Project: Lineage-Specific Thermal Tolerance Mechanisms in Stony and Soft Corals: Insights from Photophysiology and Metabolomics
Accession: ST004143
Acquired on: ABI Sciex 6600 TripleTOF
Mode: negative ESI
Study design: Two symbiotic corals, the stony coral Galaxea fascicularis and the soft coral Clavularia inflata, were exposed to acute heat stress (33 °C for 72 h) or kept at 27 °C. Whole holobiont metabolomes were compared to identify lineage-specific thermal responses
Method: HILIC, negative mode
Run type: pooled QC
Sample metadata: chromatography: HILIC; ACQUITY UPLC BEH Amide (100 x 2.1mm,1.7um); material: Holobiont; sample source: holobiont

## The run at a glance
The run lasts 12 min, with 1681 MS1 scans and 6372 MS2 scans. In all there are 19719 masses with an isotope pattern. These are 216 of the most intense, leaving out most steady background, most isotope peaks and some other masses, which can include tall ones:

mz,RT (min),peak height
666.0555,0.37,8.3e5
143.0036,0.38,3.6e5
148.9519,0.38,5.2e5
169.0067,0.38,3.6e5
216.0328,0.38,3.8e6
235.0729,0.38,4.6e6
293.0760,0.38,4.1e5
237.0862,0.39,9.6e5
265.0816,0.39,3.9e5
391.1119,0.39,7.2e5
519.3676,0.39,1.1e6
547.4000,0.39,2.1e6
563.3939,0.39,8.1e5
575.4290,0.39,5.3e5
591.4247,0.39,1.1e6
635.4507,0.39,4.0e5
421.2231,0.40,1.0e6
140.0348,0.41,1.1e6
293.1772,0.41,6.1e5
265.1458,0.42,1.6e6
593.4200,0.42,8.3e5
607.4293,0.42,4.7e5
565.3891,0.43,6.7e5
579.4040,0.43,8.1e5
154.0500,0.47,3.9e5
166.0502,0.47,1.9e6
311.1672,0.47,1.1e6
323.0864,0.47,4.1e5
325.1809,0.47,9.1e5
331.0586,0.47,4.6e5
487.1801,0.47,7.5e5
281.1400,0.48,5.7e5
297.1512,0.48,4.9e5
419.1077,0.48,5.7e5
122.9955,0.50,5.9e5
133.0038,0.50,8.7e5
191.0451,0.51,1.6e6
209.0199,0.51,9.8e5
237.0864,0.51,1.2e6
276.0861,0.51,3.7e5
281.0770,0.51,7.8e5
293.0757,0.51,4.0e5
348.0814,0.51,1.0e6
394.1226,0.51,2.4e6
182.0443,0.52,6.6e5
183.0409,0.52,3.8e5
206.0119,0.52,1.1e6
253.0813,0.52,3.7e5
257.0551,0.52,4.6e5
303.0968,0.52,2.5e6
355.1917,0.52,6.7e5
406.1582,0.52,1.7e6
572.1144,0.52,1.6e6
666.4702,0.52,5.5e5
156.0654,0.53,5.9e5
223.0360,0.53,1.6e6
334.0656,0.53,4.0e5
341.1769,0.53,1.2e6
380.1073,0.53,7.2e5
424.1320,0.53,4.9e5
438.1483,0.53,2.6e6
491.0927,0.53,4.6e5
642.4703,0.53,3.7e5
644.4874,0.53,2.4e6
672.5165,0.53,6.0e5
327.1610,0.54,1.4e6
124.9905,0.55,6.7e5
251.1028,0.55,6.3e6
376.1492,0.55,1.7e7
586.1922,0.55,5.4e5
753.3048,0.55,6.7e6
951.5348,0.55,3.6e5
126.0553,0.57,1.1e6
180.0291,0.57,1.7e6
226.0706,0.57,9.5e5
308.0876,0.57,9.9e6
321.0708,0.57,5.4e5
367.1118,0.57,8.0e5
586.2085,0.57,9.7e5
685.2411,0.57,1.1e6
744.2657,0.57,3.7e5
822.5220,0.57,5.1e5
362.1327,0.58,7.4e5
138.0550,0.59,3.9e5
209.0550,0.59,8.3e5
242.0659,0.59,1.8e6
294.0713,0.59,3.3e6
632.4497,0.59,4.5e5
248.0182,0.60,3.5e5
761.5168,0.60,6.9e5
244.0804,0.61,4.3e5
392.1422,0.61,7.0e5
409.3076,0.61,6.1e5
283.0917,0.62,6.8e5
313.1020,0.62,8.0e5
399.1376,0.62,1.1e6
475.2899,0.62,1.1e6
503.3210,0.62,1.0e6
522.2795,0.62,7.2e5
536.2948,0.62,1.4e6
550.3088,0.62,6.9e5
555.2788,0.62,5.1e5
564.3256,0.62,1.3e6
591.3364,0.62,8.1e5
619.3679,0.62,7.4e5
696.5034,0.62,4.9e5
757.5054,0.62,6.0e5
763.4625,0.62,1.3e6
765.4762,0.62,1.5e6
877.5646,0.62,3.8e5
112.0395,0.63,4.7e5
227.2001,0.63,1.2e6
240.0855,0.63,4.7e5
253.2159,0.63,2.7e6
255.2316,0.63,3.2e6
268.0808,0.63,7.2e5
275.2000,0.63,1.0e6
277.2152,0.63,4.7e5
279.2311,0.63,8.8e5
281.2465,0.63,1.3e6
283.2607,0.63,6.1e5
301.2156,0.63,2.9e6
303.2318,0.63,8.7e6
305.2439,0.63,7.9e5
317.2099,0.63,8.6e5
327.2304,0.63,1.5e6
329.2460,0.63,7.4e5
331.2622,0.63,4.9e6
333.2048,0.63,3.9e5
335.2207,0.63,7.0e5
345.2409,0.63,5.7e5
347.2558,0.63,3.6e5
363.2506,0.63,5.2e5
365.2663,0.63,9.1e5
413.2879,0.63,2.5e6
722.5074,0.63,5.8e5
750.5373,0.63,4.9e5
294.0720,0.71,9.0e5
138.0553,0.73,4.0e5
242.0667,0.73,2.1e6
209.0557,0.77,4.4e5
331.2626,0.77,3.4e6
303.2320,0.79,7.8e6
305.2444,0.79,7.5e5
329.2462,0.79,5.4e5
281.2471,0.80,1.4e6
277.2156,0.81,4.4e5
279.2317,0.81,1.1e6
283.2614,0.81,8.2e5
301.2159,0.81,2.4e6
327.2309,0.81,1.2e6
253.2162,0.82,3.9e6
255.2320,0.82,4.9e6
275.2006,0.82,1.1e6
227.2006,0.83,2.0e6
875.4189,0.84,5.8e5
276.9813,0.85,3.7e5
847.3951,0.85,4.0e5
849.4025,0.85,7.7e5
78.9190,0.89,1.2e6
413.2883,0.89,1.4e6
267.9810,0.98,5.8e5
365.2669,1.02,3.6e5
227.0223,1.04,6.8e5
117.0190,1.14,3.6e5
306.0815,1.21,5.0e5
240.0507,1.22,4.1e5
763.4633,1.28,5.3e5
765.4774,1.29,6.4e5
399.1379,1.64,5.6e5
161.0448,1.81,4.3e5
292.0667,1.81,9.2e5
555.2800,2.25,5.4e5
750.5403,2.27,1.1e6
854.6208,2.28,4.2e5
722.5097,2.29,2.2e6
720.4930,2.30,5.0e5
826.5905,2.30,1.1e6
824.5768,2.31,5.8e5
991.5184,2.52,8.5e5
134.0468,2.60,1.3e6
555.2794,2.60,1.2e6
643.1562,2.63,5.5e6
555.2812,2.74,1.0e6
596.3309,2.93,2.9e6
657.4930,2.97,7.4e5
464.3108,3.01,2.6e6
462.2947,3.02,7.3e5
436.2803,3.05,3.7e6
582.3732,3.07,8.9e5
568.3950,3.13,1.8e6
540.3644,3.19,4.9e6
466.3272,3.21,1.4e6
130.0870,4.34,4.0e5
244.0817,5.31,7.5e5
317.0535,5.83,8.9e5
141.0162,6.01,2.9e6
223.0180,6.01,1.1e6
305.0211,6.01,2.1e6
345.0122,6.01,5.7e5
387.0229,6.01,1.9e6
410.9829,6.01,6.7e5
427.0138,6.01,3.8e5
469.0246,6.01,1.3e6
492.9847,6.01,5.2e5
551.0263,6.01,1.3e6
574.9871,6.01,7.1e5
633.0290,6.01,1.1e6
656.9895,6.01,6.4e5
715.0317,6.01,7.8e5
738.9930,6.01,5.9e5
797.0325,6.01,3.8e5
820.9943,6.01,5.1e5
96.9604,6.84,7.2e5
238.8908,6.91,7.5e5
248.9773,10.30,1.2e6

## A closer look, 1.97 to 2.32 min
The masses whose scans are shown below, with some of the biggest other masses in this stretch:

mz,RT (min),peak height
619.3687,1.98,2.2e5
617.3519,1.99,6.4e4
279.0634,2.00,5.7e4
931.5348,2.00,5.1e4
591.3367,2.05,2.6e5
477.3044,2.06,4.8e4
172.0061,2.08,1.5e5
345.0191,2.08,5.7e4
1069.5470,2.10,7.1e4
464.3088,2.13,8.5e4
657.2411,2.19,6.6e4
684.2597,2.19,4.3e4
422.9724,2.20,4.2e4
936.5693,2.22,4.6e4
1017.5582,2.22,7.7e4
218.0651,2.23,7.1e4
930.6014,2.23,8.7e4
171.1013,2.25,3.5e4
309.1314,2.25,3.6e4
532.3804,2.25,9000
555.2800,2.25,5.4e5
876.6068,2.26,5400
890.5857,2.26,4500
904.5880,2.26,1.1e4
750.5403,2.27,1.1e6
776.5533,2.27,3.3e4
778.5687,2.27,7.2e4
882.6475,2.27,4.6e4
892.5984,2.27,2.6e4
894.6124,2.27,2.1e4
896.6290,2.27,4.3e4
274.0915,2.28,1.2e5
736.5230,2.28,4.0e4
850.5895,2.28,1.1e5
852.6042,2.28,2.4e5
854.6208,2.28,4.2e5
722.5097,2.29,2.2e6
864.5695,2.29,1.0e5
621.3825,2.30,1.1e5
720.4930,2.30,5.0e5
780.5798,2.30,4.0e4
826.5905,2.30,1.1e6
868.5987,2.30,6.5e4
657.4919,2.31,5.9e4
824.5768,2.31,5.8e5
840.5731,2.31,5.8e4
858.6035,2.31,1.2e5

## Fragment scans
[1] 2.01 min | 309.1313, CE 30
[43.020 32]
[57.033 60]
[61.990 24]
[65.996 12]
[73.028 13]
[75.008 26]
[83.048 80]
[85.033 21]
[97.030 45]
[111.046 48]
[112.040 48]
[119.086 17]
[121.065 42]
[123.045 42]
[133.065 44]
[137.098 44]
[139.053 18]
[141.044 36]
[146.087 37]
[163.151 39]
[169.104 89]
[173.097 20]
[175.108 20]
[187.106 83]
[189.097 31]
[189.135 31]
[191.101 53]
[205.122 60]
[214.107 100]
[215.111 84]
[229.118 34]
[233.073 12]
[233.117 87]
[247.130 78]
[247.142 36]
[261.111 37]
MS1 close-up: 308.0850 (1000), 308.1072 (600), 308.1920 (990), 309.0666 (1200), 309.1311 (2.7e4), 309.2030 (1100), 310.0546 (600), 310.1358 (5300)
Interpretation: Best ion formula, uncertain: C16H21O6-. This scan alone may not settle the call. Some main peaks are unassigned, so the spectrum may be mixed.

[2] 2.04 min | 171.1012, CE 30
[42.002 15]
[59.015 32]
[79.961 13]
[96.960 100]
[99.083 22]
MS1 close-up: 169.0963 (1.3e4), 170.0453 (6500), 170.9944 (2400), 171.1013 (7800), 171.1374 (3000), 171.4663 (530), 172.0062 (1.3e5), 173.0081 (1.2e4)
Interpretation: Best ion formula, uncertain: C9H15O3-. This scan alone may not settle the call. Some main peaks are unassigned, so the spectrum may be mixed.

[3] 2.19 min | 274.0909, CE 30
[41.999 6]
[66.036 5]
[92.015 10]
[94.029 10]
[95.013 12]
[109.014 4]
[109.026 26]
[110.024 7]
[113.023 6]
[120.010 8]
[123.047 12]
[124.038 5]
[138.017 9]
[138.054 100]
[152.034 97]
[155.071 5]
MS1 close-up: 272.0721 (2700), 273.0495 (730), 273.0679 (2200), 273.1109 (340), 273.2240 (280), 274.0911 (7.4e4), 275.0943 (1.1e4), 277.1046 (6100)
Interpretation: Candidate ion formulas, none certain: C11H16NO7- 0.65. If right, neutral C11H17NO7, [M-H]-. If C11H16NO7-: assigned ions: 155.071 C8H11O3-, 152.034 C7H6NO3-, 123.047 C7H7O2-, 113.023 C5H5O3-, 110.024 C5H4NO2-, 109.014 C2H5O5-, 95.013 C5H3O2-, 94.029 C5H4NO-, 66.036 C4H4N-, 41.999 CNO-. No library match.

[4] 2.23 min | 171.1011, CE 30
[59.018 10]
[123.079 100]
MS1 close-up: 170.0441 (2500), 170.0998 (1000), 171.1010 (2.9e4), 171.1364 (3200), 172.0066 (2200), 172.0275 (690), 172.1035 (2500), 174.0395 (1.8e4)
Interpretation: The ion is C9H15O3-. This scan alone may not settle the call. Some main peaks are unassigned, so the spectrum may be mixed.

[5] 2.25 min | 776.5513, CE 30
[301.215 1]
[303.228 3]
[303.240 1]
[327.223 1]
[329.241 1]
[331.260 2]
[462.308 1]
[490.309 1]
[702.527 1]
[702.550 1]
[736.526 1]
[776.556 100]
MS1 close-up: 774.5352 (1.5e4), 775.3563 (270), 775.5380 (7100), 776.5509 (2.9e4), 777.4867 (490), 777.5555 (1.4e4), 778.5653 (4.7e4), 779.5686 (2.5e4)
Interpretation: Ion C45H79NO7P-, likely [M-H]- of C45H80NO7P; structure open. Class: Glycerophospholipids.
Peak formulas, by exact mass: 776.556 C45H79NO7P- (precursor) | 736.526 C42H75NO7P- | 490.309 C28H45NO4P- | 331.260 C22H35O2- | 301.215 C20H29O2-

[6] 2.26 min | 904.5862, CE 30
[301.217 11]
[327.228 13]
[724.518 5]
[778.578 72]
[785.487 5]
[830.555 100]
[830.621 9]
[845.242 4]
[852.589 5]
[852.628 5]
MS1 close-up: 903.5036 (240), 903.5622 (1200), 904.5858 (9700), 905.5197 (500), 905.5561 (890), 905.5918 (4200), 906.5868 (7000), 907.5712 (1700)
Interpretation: Best ion formula, uncertain: C48H88ClNO10P-. This ion alone may not settle the call.

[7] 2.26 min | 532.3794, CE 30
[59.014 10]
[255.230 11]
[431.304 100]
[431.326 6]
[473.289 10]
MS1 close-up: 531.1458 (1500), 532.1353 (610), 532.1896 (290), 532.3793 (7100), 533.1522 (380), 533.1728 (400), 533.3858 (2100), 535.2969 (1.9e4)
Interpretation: By mass alone: 59.014 C2H3O2-. Candidate ion formulas, none certain: C28H55NO6P- 0.38. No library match.

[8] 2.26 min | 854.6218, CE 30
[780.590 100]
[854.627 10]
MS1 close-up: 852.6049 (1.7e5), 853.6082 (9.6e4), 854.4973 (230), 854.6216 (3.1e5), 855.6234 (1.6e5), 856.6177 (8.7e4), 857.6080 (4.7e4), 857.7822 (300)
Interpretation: Ion C48H89NO9P-, likely [M+CH3COO]- of C46H86NO7P; structure open. Class: Glycerophospholipids.

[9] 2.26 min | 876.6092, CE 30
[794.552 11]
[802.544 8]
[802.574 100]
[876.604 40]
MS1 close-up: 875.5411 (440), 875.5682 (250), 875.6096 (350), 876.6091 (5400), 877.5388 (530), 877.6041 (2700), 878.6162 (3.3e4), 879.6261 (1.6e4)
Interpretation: Appears at about the same time as scan 8, and together they fit one molecule, C46H86NO7P, as [M+CH3COO]- there and [M-H+CH3COONa]- here. So this ion is probably C48H88NNaO9P-.

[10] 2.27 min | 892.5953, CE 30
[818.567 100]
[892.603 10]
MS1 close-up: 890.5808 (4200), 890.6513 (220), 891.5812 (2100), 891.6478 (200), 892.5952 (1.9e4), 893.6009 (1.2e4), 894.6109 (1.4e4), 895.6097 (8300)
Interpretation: [M+CH3COO]- of PC 40:6, C48H84NO8P.
Peak formulas, by exact mass: 892.603 C50H87NO10P- (precursor) | 818.567 C47H81NO8P-

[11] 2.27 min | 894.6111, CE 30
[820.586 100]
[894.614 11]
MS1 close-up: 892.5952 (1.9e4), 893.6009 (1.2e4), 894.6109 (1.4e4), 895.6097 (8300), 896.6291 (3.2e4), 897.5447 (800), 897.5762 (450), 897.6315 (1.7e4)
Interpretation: Likely the lipid PC 40:6 (C48H84NO8P, [M+CH3COO]-). The selected precursor is its M+2 isotope peak.

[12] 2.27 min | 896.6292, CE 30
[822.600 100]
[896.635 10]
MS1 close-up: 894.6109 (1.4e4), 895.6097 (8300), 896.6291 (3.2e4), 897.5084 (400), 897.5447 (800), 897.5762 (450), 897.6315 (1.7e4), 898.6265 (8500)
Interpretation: Best ion formula, uncertain: C50H91NO10P-. Class: Glycerophospholipids.

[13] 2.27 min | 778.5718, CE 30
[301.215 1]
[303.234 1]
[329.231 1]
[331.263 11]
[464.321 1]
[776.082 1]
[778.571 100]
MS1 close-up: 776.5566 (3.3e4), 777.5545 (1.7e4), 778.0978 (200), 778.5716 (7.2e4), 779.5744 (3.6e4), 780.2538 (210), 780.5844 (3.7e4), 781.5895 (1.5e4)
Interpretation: [M-H]- of PE O-40:5, C45H82NO7P.
Peak formulas, by exact mass: 778.571 C45H81NO7P- (precursor) | 331.263 C22H35O2- | 303.234 C20H31O2- | 301.215 C20H29O2-

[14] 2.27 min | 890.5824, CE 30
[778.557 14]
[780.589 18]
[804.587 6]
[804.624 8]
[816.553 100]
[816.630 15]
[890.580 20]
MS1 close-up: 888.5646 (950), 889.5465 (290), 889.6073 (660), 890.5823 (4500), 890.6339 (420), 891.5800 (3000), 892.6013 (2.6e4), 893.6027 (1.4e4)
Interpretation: A weak lead: PC 40:7, C48H82NO8P, [M+CH3COO]-. This scan alone may not settle the call.
Peak formulas, by exact mass: 890.580 C50H85NO10P- (precursor) | 804.587 C47H83NO7P-

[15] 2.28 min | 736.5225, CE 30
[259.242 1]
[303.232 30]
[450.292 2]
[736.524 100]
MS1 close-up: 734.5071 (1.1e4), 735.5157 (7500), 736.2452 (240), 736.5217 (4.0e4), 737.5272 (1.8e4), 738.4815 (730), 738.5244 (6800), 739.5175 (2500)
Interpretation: Appears at about the same time as scan 5, which has this ion among its fragments, so it may be a piece broken off in the ion source. From this scan alone: Best ion formula, uncertain: C42H75NO7P-.
Peak formulas, by exact mass: 736.524 C42H75NO7P- (precursor) | 303.232 C20H31O2- | 259.242 C19H31-

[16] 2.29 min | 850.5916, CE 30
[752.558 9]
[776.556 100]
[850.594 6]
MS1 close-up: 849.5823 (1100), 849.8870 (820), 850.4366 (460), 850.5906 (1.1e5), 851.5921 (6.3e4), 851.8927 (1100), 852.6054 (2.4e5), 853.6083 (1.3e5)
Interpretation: [M+CH3COO]- of PC O-38:6, C46H82NO7P.
Peak formulas, by exact mass: 850.594 C48H85NO9P- (precursor) | 776.556 C45H79NO7P- | 752.558 C43H79NO7P-

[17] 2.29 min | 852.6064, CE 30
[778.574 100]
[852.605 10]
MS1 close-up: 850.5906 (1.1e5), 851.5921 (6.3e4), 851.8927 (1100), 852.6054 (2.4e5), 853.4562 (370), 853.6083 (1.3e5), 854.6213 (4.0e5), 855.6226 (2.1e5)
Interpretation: Likely the lipid PC O-38:6 (C46H82NO7P, [M+CH3COO]-). The selected precursor is its M+2 isotope peak.

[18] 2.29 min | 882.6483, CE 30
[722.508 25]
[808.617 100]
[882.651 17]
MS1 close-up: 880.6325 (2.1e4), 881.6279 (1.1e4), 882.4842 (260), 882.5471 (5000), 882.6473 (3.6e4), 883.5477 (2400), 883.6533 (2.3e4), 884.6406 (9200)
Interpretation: Ion C50H93NO9P-, likely [M+CH3COO]- of C48H90NO7P; structure open. This scan alone may not settle the call.
Peak formulas, by exact mass: 882.651 C50H93NO9P- (precursor) | 808.617 C47H87NO7P- | 722.508 C41H73NO7P-

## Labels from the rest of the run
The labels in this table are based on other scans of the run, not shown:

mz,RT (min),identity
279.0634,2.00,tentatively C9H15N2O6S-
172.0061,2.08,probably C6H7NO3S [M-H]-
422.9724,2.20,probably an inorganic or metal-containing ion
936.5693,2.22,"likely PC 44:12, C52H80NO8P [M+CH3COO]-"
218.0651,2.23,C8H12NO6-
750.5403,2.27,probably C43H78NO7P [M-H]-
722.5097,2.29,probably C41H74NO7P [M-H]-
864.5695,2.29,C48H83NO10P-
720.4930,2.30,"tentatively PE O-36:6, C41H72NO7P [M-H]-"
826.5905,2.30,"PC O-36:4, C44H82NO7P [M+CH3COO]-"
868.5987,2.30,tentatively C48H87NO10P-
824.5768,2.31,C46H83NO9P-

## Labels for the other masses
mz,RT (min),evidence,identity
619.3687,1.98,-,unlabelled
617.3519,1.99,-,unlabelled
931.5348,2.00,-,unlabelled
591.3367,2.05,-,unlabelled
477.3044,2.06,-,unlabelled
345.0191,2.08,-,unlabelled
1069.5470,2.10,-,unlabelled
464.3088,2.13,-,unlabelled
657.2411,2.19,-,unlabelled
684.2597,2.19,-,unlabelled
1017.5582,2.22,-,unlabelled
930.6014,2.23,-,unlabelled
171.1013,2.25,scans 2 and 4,tentatively C9H15O3- (the spectrum may be mixed)
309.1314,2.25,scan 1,tentatively C16H21O6- (the spectrum may be mixed)
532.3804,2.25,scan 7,unlabelled
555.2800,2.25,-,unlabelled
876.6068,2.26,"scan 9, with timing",probably [M-H+CH3COONa]- of the molecule that gives 854.6208 (C46H86NO7P)
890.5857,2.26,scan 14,"tentatively PC 40:7, C48H82NO8P [M+CH3COO]-"
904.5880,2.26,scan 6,tentatively C48H88ClNO10P-
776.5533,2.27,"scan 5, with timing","C45H79NO7P-, probably an in-source fragment of the molecule that gives 850.5895 (PC O-38:6)"
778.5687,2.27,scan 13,"PE O-40:5, C45H82NO7P [M-H]-"
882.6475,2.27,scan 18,probably C48H90NO7P [M+CH3COO]-
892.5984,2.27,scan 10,"PC 40:6, C48H84NO8P [M+CH3COO]-"
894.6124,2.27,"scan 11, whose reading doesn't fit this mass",unlabelled
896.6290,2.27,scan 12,tentatively C50H91NO10P-
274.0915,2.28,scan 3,unlabelled
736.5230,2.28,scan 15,tentatively C42H75NO7P-
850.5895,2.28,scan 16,"PC O-38:6, C46H82NO7P [M+CH3COO]-"
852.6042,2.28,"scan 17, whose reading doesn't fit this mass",unlabelled
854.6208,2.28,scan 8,probably C46H86NO7P [M+CH3COO]-
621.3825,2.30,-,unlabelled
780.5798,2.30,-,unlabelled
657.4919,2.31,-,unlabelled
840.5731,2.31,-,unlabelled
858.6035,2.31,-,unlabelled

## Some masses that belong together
- At 2.28 min, 2 masses probably come from one molecule, PC O-38:6 (C46H82NO7P): 850.5895 [M+CH3COO]- and 776.5533 fragment.
- At 2.28 min, 2 masses probably come from one molecule, C46H86NO7P: 854.6208 [M+CH3COO]- and 876.6068 [M-H+CH3COONa]-.